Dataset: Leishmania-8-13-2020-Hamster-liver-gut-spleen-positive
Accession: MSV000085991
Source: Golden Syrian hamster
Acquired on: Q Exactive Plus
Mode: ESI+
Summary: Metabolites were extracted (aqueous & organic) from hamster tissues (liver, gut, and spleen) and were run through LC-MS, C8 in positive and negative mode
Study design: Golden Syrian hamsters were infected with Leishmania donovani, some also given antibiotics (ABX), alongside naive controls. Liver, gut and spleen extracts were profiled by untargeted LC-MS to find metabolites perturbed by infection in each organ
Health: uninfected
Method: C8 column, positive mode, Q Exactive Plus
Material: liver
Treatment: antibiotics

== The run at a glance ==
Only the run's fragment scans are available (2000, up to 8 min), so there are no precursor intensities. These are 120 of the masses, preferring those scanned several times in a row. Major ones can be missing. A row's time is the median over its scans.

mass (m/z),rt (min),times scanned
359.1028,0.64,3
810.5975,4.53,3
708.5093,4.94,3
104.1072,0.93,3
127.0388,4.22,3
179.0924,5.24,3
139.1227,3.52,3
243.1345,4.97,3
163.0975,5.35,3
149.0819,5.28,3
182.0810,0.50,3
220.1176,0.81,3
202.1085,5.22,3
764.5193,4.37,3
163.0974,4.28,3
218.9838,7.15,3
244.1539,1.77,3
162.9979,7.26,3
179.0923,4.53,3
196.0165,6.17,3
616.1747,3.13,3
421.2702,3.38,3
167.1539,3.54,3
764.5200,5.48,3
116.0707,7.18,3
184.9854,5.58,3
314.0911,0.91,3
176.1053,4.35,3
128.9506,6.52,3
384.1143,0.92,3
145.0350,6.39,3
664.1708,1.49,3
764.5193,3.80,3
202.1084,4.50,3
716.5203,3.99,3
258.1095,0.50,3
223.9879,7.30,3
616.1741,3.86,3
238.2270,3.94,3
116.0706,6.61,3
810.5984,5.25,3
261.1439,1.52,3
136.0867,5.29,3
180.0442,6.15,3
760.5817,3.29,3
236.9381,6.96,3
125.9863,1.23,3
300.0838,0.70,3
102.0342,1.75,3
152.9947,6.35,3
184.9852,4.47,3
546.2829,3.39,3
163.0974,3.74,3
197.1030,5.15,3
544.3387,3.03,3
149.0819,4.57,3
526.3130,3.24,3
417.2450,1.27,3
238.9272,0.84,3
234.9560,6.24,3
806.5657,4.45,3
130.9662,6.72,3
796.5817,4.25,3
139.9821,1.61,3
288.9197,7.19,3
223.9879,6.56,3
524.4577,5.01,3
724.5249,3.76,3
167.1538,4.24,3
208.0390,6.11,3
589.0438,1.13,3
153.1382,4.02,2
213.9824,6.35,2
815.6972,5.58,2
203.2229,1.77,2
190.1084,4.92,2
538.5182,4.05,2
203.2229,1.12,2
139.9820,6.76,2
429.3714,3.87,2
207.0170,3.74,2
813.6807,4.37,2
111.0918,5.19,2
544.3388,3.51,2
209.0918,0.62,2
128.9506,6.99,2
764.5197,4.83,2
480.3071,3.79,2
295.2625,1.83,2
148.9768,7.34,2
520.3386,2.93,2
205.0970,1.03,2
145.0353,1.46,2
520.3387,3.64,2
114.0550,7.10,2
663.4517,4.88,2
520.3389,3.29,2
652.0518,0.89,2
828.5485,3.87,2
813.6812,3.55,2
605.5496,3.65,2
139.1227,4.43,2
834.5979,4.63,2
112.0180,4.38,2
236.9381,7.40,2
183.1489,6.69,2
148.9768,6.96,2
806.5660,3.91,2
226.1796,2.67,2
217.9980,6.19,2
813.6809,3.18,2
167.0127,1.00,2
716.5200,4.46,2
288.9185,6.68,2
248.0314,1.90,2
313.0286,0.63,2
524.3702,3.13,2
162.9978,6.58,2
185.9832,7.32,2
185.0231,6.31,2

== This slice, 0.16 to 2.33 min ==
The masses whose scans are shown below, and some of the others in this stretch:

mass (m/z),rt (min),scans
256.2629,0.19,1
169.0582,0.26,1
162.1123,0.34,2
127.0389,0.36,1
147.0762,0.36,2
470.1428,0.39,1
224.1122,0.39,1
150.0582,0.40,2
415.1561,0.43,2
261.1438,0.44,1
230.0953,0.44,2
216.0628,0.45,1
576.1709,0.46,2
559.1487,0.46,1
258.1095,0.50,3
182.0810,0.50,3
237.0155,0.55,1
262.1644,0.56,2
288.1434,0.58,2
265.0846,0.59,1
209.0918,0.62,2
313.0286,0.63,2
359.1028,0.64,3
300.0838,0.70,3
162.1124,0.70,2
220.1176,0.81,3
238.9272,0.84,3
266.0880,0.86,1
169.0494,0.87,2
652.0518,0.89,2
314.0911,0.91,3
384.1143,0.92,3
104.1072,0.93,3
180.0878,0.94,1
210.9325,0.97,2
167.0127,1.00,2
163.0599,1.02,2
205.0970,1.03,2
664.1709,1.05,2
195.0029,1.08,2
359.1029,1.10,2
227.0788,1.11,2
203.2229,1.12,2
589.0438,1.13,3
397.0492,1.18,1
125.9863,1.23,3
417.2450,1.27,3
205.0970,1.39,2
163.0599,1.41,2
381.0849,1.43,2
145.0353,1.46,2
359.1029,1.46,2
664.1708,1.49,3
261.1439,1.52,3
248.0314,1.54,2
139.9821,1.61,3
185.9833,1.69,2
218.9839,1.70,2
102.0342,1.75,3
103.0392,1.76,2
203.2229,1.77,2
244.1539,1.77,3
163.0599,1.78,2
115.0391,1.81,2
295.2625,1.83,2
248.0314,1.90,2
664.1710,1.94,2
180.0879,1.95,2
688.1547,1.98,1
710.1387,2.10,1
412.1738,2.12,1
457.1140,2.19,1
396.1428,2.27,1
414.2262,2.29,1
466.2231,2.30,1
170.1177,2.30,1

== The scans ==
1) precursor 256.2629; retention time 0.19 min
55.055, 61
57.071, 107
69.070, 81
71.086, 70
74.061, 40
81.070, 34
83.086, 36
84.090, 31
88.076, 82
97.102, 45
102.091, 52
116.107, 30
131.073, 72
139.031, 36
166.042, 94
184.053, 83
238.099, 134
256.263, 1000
The ion is C16H34NO+. Another ion of the same compound would help confirm this.
Assigned peaks: m/z 256.263 C16H34NO+ precursor; m/z 116.107 C6H14NO+; m/z 102.091 C5H12NO+; m/z 97.102 C7H13+; m/z 88.076 C4H10NO+; m/z 83.086 C6H11+; m/z 81.070 C6H9+; m/z 74.061 C3H8NO+; m/z 71.086 C5H11+; m/z 69.070 C5H9+; m/z 57.071 C4H9+; m/z 55.055 C4H7+

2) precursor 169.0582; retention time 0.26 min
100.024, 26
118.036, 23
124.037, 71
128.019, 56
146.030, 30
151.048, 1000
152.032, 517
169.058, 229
C5H10N2O3, seen as [M+Na]+; assigned to Glutamine, NC(=O)CCC(N)C(=O)O. Likely class: Carboxylic acids and derivatives.
Assigned peaks: m/z 169.058 C5H10N2NaO3+ precursor; m/z 152.032 C5H7NNaO3+; m/z 151.048 C5H8N2NaO2+; m/z 124.037 C4H7NNaO2+
Structure candidates for C5H10N2O3 [M+Na]+, most likely first: Glutamine, NC(=O)CCC(N)C(=O)O: 93%; not listed: 7%

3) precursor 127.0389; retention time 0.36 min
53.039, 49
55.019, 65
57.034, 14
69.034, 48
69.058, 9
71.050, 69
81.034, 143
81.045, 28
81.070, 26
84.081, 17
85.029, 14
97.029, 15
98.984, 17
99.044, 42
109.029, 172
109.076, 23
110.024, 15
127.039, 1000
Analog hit: 4-Hydroxy-2,5-Dimethylfuran-3(2h)-One | CC1=C(O)C(=O)C(C)O1 | [M+H]+ | delta -2.0157 | -H2. 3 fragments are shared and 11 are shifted. That gives C6H6O3 ([M+H]+). The scaffold is a hypothesis.
Assigned peaks: m/z 127.039 C6H7O3+ precursor; m/z 109.029 C6H5O2+; m/z 99.044 C5H7O2+; m/z 85.029 C4H5O2+; m/z 81.034 C5H5O+; m/z 71.050 C4H7O+; m/z 69.034 C4H5O+; m/z 57.034 C3H5O+; m/z 55.019 C3H3O+; m/z 53.039 C4H5+

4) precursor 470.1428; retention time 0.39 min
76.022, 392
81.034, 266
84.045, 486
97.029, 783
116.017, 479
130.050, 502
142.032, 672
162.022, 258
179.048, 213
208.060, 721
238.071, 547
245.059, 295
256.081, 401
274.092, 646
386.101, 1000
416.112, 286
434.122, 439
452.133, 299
Likely formula C16H27N3O11S ([M+H]+, ion C16H28N3O11S+). Likely class: Carboxylic acids and derivatives.
Assigned peaks: m/z 452.133 C16H26N3O10S+; m/z 434.122 C16H24N3O9S+; m/z 416.112 C16H22N3O8S+; m/z 386.101 C15H20N3O7S+; m/z 256.081 C11H14NO6+; m/z 245.059 C9H13N2O4S+; m/z 238.071 C11H12NO5+; m/z 208.060 C10H10NO4+; m/z 179.048 C5H11N2O3S+; m/z 162.022 C5H8NO3S+; m/z 142.032 C6H8NOS+; m/z 130.050 C5H8NO3+; m/z 116.017 C4H6NOS+; m/z 97.029 C5H5O2+; m/z 84.045 C4H6NO+; m/z 81.034 C5H5O+; m/z 76.022 C2H6NS+
Structure candidates for C16H27N3O11S [M+H]+, most likely first: O=C(O)CNC(=O)C(CS)NC(=O)CCC(NCC(=O)C(O)C(O)C(O)CO)C(=O)O (in silico): 7%; O=CC(NC(CCC(=O)NC(CS)C(=O)NCC(=O)O)C(=O)O)C(O)C(O)C(O)CO (in silico): 6%; not listed: 87%

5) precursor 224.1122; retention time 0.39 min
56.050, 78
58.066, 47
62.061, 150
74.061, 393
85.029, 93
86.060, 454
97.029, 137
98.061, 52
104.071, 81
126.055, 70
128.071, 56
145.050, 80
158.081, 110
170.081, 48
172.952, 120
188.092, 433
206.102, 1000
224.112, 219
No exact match. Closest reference: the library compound, CC(NC(C=O)C(O)C(O)C(O)CO)C(O)O ([M+H]+ 254.1234), shifted by -30.0106 (-CH2O). (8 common, 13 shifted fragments) Formula C8H17NO6, [M+H]+. Treat the relationship as a lead only.
Assigned peaks: m/z 224.112 C8H18NO6+ precursor; m/z 206.102 C8H16NO5+; m/z 188.092 C8H14NO4+; m/z 170.081 C8H12NO3+; m/z 158.081 C7H12NO3+; m/z 128.071 C6H10NO2+; m/z 126.055 C6H8NO2+; m/z 104.071 C4H10NO2+; m/z 98.061 C5H8NO+; m/z 97.029 C5H5O2+; m/z 86.060 C4H8NO+; m/z 85.029 C4H5O2+; m/z 74.061 C3H8NO+; m/z 62.061 C2H8NO+

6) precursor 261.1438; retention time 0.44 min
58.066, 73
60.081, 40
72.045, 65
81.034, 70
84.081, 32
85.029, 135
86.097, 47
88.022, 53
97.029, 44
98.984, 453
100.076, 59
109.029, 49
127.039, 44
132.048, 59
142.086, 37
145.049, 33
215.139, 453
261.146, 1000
Likely formula C11H20N2O5 ([M+H]+, ion C11H21N2O5+). Likely class: Carboxylic acids and derivatives. A better scan would help confirm this.
Assigned peaks: m/z 261.146 C11H21N2O5+ precursor; m/z 215.139 C10H19N2O3+; m/z 145.049 C6H9O4+; m/z 142.086 C7H12NO2+; m/z 127.039 C6H7O3+; m/z 109.029 C6H5O2+; m/z 100.076 C5H10NO+; m/z 97.029 C5H5O2+; m/z 86.097 C5H12N+; m/z 85.029 C4H5O2+; m/z 84.081 C5H10N+; m/z 81.034 C5H5O+; m/z 72.045 C3H6NO+; m/z 60.081 C3H10N+; m/z 58.066 C3H8N+
Structure candidates for C11H20N2O5 [M+H]+, most likely first: Glu-Leu, CC(C)CC(NC(=O)C(N)CCC(=O)O)C(=O)O: 33%; not listed: 67%

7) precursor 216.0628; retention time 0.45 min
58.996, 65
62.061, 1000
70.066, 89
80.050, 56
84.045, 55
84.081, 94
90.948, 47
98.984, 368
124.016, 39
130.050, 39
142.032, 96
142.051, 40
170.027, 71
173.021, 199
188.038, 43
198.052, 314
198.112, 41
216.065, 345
Likely glycerol-3-phosphoethanolamine, NCCOP(=O)(O)OCC(O)CO (C5H14NO6P, [M+H]+).
Assigned peaks: m/z 216.065 C5H15NO6P+ precursor; m/z 198.052 C5H13NO5P+; m/z 173.021 C3H10O6P+; m/z 98.984 H4O4P+; m/z 84.081 C5H10N+; m/z 84.045 C4H6NO+; m/z 80.050 C5H6N+; m/z 70.066 C4H8N+; m/z 62.061 C2H8NO+
Structure candidates for C5H14NO6P [M+H]+, most likely first: glycerol-3-phosphoethanolamine, NCCOP(=O)(O)OCC(O)CO: 87%; not listed: 13%

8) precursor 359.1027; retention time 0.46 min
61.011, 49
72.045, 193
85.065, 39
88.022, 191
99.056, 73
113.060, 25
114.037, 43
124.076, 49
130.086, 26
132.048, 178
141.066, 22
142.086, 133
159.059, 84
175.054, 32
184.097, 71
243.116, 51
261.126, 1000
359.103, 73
Likely Phosphopantetheine, CC(C)(COP(=O)(O)O)C(O)C(=O)NCCC(=O)NCCS (C11H23N2O7PS, [M+H]+). Likely class: Organic phosphoric acids and derivatives.
Assigned peaks: m/z 359.103 C11H24N2O7PS+ precursor; m/z 261.126 C11H21N2O3S+ (piece *CC(C)(C)C(O)C(=O)NCCC(=O)NCCS); m/z 184.097 C9H14NO3+; m/z 159.059 C6H11N2OS+; m/z 142.086 C7H12NO2+; m/z 132.048 C5H10NOS+ (piece *CCC(=O)NCCS); m/z 124.076 C7H10NO+; m/z 114.037 C5H8NS+; m/z 99.056 C4H7N2O+; m/z 88.022 C3H6NS+; m/z 72.045 C3H6NO+; m/z 61.011 C2H5S+
Structure candidates for C11H23N2O7PS [M+H]+, most likely first: Phosphopantetheine, CC(C)(COP(=O)(O)O)C(O)C(=O)NCCC(=O)NCCS: 80%; not listed: 20%

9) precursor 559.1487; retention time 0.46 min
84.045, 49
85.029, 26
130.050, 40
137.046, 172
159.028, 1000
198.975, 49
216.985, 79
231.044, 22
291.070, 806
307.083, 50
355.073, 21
The ion is C20H24N8NaO10+. Likely class: Purine nucleosides.
Assigned peaks: m/z 216.985 C4HN4O7+; m/z 137.046 C5H5N4O+; m/z 130.050 C5H8NO3+; m/z 84.045 C4H6NO+

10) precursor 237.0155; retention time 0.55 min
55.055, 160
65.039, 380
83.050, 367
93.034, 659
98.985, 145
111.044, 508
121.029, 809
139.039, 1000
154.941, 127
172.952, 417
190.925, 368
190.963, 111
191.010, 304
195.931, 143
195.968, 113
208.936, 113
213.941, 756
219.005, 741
Likely formula C7H9O7P ([M+H]+, ion C7H10O7P+). A better scan would help confirm this.
Assigned peaks: m/z 219.005 C7H8O6P+; m/z 191.010 C6H8O5P+; m/z 139.039 C7H7O3+; m/z 121.029 C7H5O2+; m/z 111.044 C6H7O2+; m/z 98.985 H4O4P+; m/z 93.034 C6H5O+; m/z 83.050 C5H7O+; m/z 65.039 C5H5+; m/z 55.055 C4H7+

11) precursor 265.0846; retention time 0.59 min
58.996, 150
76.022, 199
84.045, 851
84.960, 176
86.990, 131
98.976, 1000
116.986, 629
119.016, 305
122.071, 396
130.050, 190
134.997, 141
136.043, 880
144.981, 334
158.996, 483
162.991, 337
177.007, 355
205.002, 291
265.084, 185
Likely formula C9H16N2O5S ([M+H]+, ion C9H17N2O5S+). Likely class: Carboxylic acids and derivatives.
Assigned peaks: m/z 265.084 C9H17N2O5S+ precursor; m/z 136.043 C4H10NO2S+; m/z 130.050 C5H8NO3+; m/z 119.016 C4H7O2S+; m/z 98.976 H3O4S+; m/z 86.990 C3H3OS+; m/z 84.045 C4H6NO+; m/z 76.022 C2H6NS+; m/z 58.996 C2H3S+
Structure candidates for C9H16N2O5S [M+H]+, most likely first: COC(=O)C(CS)NC(=O)CCC(N)C(=O)O (in silico): 20%; not listed: 80%

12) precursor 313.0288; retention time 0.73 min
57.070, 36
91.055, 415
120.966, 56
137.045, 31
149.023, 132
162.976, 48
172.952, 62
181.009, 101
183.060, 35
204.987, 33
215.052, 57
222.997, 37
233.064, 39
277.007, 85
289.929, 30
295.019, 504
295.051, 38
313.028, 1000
Likely formula C7H15O10P ([M+Na]+, ion C7H15NaO10P+).
Assigned peaks: m/z 313.028 C7H15NaO10P+ precursor; m/z 295.019 C7H13NaO9P+; m/z 233.064 C7H14NaO7+; m/z 215.052 C7H12NaO6+; m/z 204.987 C4H7NaO6P+; m/z 137.045 C4H9O5+; m/z 91.055 C7H7+; m/z 57.070 C4H9+
Structure candidates for C7H15O10P [M+Na]+, most likely first: Sedoheptulose 7-phosphate, O=C(CO)C(O)C(O)C(O)C(O)COP(=O)(O)O: 36%; O=P(O)(O)OCC1OC(O)(CO)C(O)C(O)C1O: 13%; glycero-manno-heptose 7-phosphate, O=P(O)(O)OCC(O)C1OC(O)C(O)C(O)C1O: 7%; O=P(O)(O)OC1C(O)OC(C(O)CO)C(O)C1O: 6%; O=P(O)(O)OCC(O)C1OC(O)(CO)C(O)C1O: 5%; not listed: 33%

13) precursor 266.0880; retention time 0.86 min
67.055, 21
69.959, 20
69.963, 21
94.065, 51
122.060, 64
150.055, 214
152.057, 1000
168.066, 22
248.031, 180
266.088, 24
Tentative composition C10H12N5O4+.
Assigned peaks: m/z 266.088 C10H12N5O4+ precursor; m/z 152.057 C5H6N5O+; m/z 150.055 C8H8NO2+; m/z 122.060 C7H8NO+; m/z 94.065 C6H8N+

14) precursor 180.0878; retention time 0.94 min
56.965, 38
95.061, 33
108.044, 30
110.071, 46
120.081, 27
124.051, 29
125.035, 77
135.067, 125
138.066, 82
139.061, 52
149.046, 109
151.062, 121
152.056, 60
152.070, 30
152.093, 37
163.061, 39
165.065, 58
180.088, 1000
The ion is C7H10N5O+.
Assigned peaks: m/z 180.088 C7H10N5O+ precursor; m/z 165.065 C6H7N5O+•; m/z 163.061 C7H7N4O+; m/z 152.093 C6H10N5+; m/z 152.070 C6H8N4O+•; m/z 152.056 C5H6N5O+; m/z 151.062 C6H7N4O+; m/z 149.046 C6H5N4O+; m/z 139.061 C5H7N4O+; m/z 138.066 C6H8N3O+; m/z 135.067 C6H7N4+; m/z 124.051 C5H6N3O+; m/z 110.071 C5H8N3+; m/z 95.061 C5H7N2+

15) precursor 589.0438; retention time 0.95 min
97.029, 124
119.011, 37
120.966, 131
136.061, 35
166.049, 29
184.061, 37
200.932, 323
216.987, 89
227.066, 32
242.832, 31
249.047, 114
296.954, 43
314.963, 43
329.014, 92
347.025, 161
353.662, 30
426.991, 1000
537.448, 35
C15H24N2O17P2, seen as [M+Na]+. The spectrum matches Uridine diphosphate glucose, O=c1ccn(C2OC(COP(=O)(O)OP(=O)(O)OC3OC(CO)C(O)C(O)C3O)C(O)C2O)c(=O)[nH]1 (MSI level 2). Regioisomers cannot be ruled out by MS2.
Assigned peaks: m/z 227.066 C9H11N2O5+; m/z 184.061 C8H10NO4+; m/z 119.011 C5H4NaO2+; m/z 97.029 C5H5O2+

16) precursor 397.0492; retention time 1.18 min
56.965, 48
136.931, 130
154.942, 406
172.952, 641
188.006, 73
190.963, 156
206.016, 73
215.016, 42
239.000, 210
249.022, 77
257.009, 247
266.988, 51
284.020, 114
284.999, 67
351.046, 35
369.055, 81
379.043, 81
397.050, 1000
Formula candidates: C14H18N2NaO6S2+ 0.26. Neutral losses: CO to 369.055.

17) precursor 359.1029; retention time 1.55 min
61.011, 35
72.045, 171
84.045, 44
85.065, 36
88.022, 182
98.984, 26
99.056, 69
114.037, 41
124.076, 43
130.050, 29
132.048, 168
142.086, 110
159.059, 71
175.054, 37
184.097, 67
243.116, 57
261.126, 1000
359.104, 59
Likely Phosphopantetheine, CC(C)(COP(=O)(O)O)C(O)C(=O)NCCC(=O)NCCS (C11H23N2O7PS, [M+H]+).
Assigned peaks: m/z 359.104 C11H24N2O7PS+ precursor; m/z 261.126 C11H21N2O3S+ (piece *CC(C)(C)C(O)C(=O)NCCC(=O)NCCS); m/z 184.097 C9H14NO3+; m/z 159.059 C6H11N2OS+; m/z 142.086 C7H12NO2+; m/z 132.048 C5H10NOS+ (piece *CCC(=O)NCCS); m/z 124.076 C7H10NO+; m/z 114.037 C5H8NS+; m/z 99.056 C4H7N2O+; m/z 88.022 C3H6NS+; m/z 84.045 C4H6NO+; m/z 72.045 C3H6NO+
Structure candidates for C11H23N2O7PS [M+H]+, most likely first: Phosphopantetheine, CC(C)(COP(=O)(O)O)C(O)C(=O)NCCC(=O)NCCS: 80%; not listed: 20%

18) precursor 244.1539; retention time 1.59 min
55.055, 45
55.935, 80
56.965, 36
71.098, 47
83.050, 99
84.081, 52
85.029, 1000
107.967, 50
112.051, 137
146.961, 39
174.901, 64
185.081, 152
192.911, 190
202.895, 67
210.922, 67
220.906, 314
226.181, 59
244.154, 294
The ion is C12H22NO4+. Likely class: Fatty Acyls.
Assigned peaks: m/z 244.154 C12H22NO4+ precursor; m/z 185.081 C9H13O4+; m/z 85.029 C4H5O2+; m/z 84.081 C5H10N+; m/z 83.050 C5H7O+; m/z 55.055 C4H7+

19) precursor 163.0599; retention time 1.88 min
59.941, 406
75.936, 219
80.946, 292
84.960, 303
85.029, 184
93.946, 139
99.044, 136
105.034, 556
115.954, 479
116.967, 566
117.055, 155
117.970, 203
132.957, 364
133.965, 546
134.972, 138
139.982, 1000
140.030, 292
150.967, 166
Tentative composition C6H11O5+. Another ion of the same compound would help confirm this. Some main peaks are unassigned, so the spectrum may be mixed.

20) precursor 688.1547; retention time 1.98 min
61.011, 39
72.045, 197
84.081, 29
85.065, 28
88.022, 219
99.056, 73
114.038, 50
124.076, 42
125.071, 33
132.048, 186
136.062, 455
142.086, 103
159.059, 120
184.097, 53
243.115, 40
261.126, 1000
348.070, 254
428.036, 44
C21H35N7O13P2S, seen as [M+H]+; assigned to 3'-Dephosphocoenzyme A, CC(C)(COP(=O)(O)OP(=O)(O)OCC1OC(n2cnc3c(N)ncnc32)C(O)C1O)C(O)C(=O)NCCC(=O)NCCS. Likely class: Purine nucleotides.
Assigned peaks: m/z 159.059 C6H11N2OS+; m/z 136.062 C5H6N5+ protonated adenine; m/z 132.048 C5H10NOS+ (piece *CCC(=O)NCCS); m/z 124.076 C7H10NO+; m/z 114.038 C5H8NS+; m/z 99.056 C4H7N2O+; m/z 88.022 C3H6NS+; m/z 72.045 C3H6NO+
Structure candidates for C21H35N7O13P2S [M+H]+, most likely first: 3'-Dephosphocoenzyme A, CC(C)(COP(=O)(O)OP(=O)(O)OCC1OC(n2cnc3c(N)ncnc32)C(O)C1O)C(O)C(=O)NCCC(=O)NCCS: 96%; not listed: 4%

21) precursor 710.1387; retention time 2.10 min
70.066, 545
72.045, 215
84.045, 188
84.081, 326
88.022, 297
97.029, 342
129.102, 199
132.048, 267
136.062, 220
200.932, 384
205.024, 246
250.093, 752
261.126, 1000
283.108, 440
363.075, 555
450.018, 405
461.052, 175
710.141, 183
Tentatively 3'-Dephosphocoenzyme A, CC(C)(COP(=O)(O)OP(=O)(O)OCC1OC(n2cnc3c(N)ncnc32)C(O)C1O)C(O)C(=O)NCCC(=O)NCCS (C21H35N7O13P2S, [M+Na]+). Another ion of the same compound would help confirm this.
Assigned peaks: m/z 710.141 C21H35N7NaO13P2S+ precursor; m/z 136.062 C5H6N5+; m/z 132.048 C5H10NOS+; m/z 129.102 C6H13N2O+; m/z 97.029 C5H5O2+; m/z 88.022 C3H6NS+; m/z 84.081 C5H10N+; m/z 84.045 C4H6NO+; m/z 72.045 C3H6NO+; m/z 70.066 C4H8N+

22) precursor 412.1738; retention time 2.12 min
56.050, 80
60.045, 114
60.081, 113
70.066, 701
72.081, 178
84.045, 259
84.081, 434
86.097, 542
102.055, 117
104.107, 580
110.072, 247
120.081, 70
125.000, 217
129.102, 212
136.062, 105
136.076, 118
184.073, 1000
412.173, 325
By mass alone: 120.081 C8H10N+, 104.107 C5H14NO+, 102.055 C4H8NO2+, 86.097 C5H12N+, 84.081 C5H10N+, 84.045 C4H6NO+, 72.081 C4H10N+, 70.066 C4H8N+, 60.081 C3H10N+, 60.045 C2H6NO+, 56.050 C3H6N+.

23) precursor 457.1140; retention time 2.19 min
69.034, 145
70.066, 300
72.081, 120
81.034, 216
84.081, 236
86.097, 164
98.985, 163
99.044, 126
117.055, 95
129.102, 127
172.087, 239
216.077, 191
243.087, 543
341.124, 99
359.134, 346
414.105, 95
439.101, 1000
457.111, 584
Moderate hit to flavin mononucleotide, Cc1cc2nc3c(=O)[nH]c(=O)nc-3n(CC(O)C(O)C(O)COP(=O)(O)O)c2cc1C; C17H21N4O9P as [M+H]+. The formula is firmer than the structure.
Assigned peaks: m/z 457.111 C17H22N4O9P+ precursor; m/z 439.101 C17H20N4O8P+; m/z 414.105 C16H21N3O8P+; m/z 359.134 C17H19N4O5+; m/z 216.077 C11H10N3O2+; m/z 172.087 C10H10N3+; m/z 117.055 C5H9O3+; m/z 99.044 C5H7O2+; m/z 98.985 H4O4P+; m/z 84.081 C5H10N+; m/z 81.034 C5H5O+; m/z 72.081 C4H10N+; m/z 70.066 C4H8N+; m/z 69.034 C4H5O+

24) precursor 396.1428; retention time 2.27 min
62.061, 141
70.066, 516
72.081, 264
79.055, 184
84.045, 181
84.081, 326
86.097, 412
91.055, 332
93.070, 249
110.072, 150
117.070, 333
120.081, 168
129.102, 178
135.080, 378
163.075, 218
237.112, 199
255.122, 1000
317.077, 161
Formula candidates: C14H26N3O8S+ 0.40. By mass alone: 120.081 C8H10N+, 117.070 C9H9+, 93.070 C7H9+, 91.055 C7H7+, 86.097 C5H12N+, 84.081 C5H10N+, 84.045 C4H6NO+, 79.055 C6H7+, 72.081 C4H10N+, 70.066 C4H8N+, 62.061 C2H8NO+.

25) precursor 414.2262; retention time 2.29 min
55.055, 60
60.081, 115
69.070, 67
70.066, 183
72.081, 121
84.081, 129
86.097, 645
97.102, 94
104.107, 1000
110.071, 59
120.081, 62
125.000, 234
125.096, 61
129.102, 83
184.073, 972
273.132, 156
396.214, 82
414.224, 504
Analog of LPC 10:0; mass difference +1.9793, +O -CH2. (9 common, 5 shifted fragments) So [M+H]+ of C17H36NO8P. The scaffold is a hypothesis.
Assigned peaks: m/z 414.224 C17H37NO8P+ precursor; m/z 396.214 C17H35NO7P+; m/z 184.073 C5H15NO4P+; m/z 125.096 C8H13O+; m/z 125.000 C2H6O4P+; m/z 104.107 C5H14NO+; m/z 86.097 C5H12N+; m/z 84.081 C5H10N+; m/z 72.081 C4H10N+; m/z 70.066 C4H8N+; m/z 60.081 C3H10N+

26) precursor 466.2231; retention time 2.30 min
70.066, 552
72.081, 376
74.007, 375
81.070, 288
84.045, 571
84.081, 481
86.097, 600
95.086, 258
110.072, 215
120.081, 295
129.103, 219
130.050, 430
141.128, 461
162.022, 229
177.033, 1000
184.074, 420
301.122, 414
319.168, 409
By mass alone: 130.050 C5H8NO3+, 120.081 C8H10N+, 95.086 C7H11+, 86.097 C5H12N+, 84.081 C5H10N+, 84.045 C4H6NO+, 81.070 C6H9+, 72.081 C4H10N+, 70.066 C4H8N+.

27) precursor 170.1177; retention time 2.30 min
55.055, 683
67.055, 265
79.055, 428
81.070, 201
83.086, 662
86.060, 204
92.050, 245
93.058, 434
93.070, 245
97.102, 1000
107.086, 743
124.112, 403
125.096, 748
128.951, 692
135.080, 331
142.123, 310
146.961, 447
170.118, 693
The ion is C9H16NO2+.
Assigned peaks: m/z 170.118 C9H16NO2+ precursor; m/z 142.123 C8H16NO+; m/z 135.080 C9H11O+; m/z 125.096 C8H13O+; m/z 124.112 C8H14N+; m/z 107.086 C8H11+; m/z 97.102 C7H13+; m/z 93.070 C7H9+; m/z 93.058 C6H7N+•; m/z 92.050 C6H6N+; m/z 86.060 C4H8NO+; m/z 83.086 C6H11+; m/z 81.070 C6H9+; m/z 79.055 C6H7+; m/z 67.055 C5H7+; m/z 55.055 C4H7+

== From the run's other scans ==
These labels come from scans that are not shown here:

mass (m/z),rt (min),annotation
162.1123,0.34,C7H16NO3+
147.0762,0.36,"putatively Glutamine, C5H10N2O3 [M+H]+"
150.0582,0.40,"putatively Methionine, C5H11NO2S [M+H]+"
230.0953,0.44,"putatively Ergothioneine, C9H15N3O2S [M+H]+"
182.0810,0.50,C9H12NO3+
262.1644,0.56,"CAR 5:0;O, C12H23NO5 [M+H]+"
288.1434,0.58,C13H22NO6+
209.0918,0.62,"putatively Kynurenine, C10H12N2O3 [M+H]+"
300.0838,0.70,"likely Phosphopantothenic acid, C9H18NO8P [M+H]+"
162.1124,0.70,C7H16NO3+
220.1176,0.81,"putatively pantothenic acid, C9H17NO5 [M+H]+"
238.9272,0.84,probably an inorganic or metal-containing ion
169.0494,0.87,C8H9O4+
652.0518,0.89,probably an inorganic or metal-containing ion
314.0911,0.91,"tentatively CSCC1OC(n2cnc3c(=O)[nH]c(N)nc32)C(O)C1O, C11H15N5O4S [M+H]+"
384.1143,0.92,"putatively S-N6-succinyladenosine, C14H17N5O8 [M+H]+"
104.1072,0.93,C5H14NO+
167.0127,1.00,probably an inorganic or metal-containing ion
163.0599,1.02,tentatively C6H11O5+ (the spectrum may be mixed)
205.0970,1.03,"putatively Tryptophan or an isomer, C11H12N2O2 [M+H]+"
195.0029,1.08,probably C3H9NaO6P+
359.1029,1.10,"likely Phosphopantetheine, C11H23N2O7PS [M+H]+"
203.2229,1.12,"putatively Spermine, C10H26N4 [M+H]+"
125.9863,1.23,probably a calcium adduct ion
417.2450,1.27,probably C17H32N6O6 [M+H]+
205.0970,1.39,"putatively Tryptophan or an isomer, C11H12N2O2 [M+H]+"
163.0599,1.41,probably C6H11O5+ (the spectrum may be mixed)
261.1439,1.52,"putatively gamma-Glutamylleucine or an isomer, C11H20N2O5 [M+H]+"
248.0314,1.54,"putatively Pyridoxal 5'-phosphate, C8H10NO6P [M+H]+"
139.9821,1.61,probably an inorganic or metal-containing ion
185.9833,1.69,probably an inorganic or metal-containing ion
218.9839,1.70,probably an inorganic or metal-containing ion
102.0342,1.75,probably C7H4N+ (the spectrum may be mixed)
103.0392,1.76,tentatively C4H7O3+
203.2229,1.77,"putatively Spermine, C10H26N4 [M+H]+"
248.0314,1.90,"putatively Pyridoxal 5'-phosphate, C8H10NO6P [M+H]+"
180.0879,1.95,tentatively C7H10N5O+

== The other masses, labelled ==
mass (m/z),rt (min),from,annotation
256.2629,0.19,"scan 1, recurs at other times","probably C16H34NO+ (perhaps background, or a peak's tail)"
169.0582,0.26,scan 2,"Glutamine, C5H10N2O3 [M+Na]+"
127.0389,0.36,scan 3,probably C6H6O3 [M+H]+
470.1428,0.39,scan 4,probably C16H27N3O11S [M+H]+
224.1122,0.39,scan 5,probably C8H17NO6 [M+H]+
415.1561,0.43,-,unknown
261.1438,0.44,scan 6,probably C11H20N2O5 [M+H]+
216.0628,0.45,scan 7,"likely glycerol-3-phosphoethanolamine, C5H14NO6P [M+H]+"
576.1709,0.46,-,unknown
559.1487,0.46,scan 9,C20H24N8NaO10+
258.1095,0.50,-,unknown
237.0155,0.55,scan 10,probably C7H9O7P [M+H]+
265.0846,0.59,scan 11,probably C9H16N2O5S [M+H]+
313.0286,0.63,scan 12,probably C7H15O10P [M+Na]+
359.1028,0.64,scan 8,"likely Phosphopantetheine, C11H23N2O7PS [M+H]+"
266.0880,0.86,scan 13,tentatively C10H12N5O4+
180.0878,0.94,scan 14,C7H10N5O+
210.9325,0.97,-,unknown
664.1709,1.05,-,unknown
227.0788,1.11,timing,probably [M+Na]+ of the molecule that gives 205.0970 (putatively Tryptophan or an isomer)
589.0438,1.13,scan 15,"putatively Uridine diphosphate glucose or an isomer, C15H24N2O17P2 [M+Na]+"
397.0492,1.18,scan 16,unknown
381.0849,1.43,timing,probably [M+Na]+ of the molecule that gives 359.1029 (likely Phosphopantetheine)
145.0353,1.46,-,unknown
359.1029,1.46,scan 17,"likely Phosphopantetheine, C11H23N2O7PS [M+H]+"
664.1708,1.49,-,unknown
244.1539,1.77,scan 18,C12H22NO4+
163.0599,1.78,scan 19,tentatively C6H11O5+ (the spectrum may be mixed)
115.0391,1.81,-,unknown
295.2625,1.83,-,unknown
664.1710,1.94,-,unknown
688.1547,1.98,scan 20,"3'-Dephosphocoenzyme A, C21H35N7O13P2S [M+H]+"
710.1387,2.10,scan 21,"tentatively 3'-Dephosphocoenzyme A, C21H35N7O13P2S [M+Na]+"
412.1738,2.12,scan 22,unknown
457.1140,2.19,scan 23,"tentatively flavin mononucleotide or an isomer, C17H21N4O9P [M+H]+"
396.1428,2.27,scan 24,unknown
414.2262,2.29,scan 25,probably C17H36NO8P [M+H]+
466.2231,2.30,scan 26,unknown
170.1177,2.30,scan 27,C9H16NO2+

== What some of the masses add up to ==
- At 1.03 min, 2 masses probably come from one molecule, putatively Tryptophan or an isomer (C11H12N2O2): 205.0970 [M+H]+ and 227.0788 [M+Na]+.
- At 1.46 min, 2 masses probably come from one molecule, likely Phosphopantetheine (C11H23N2O7PS): 359.1029 [M+H]+ and 381.0849 [M+Na]+.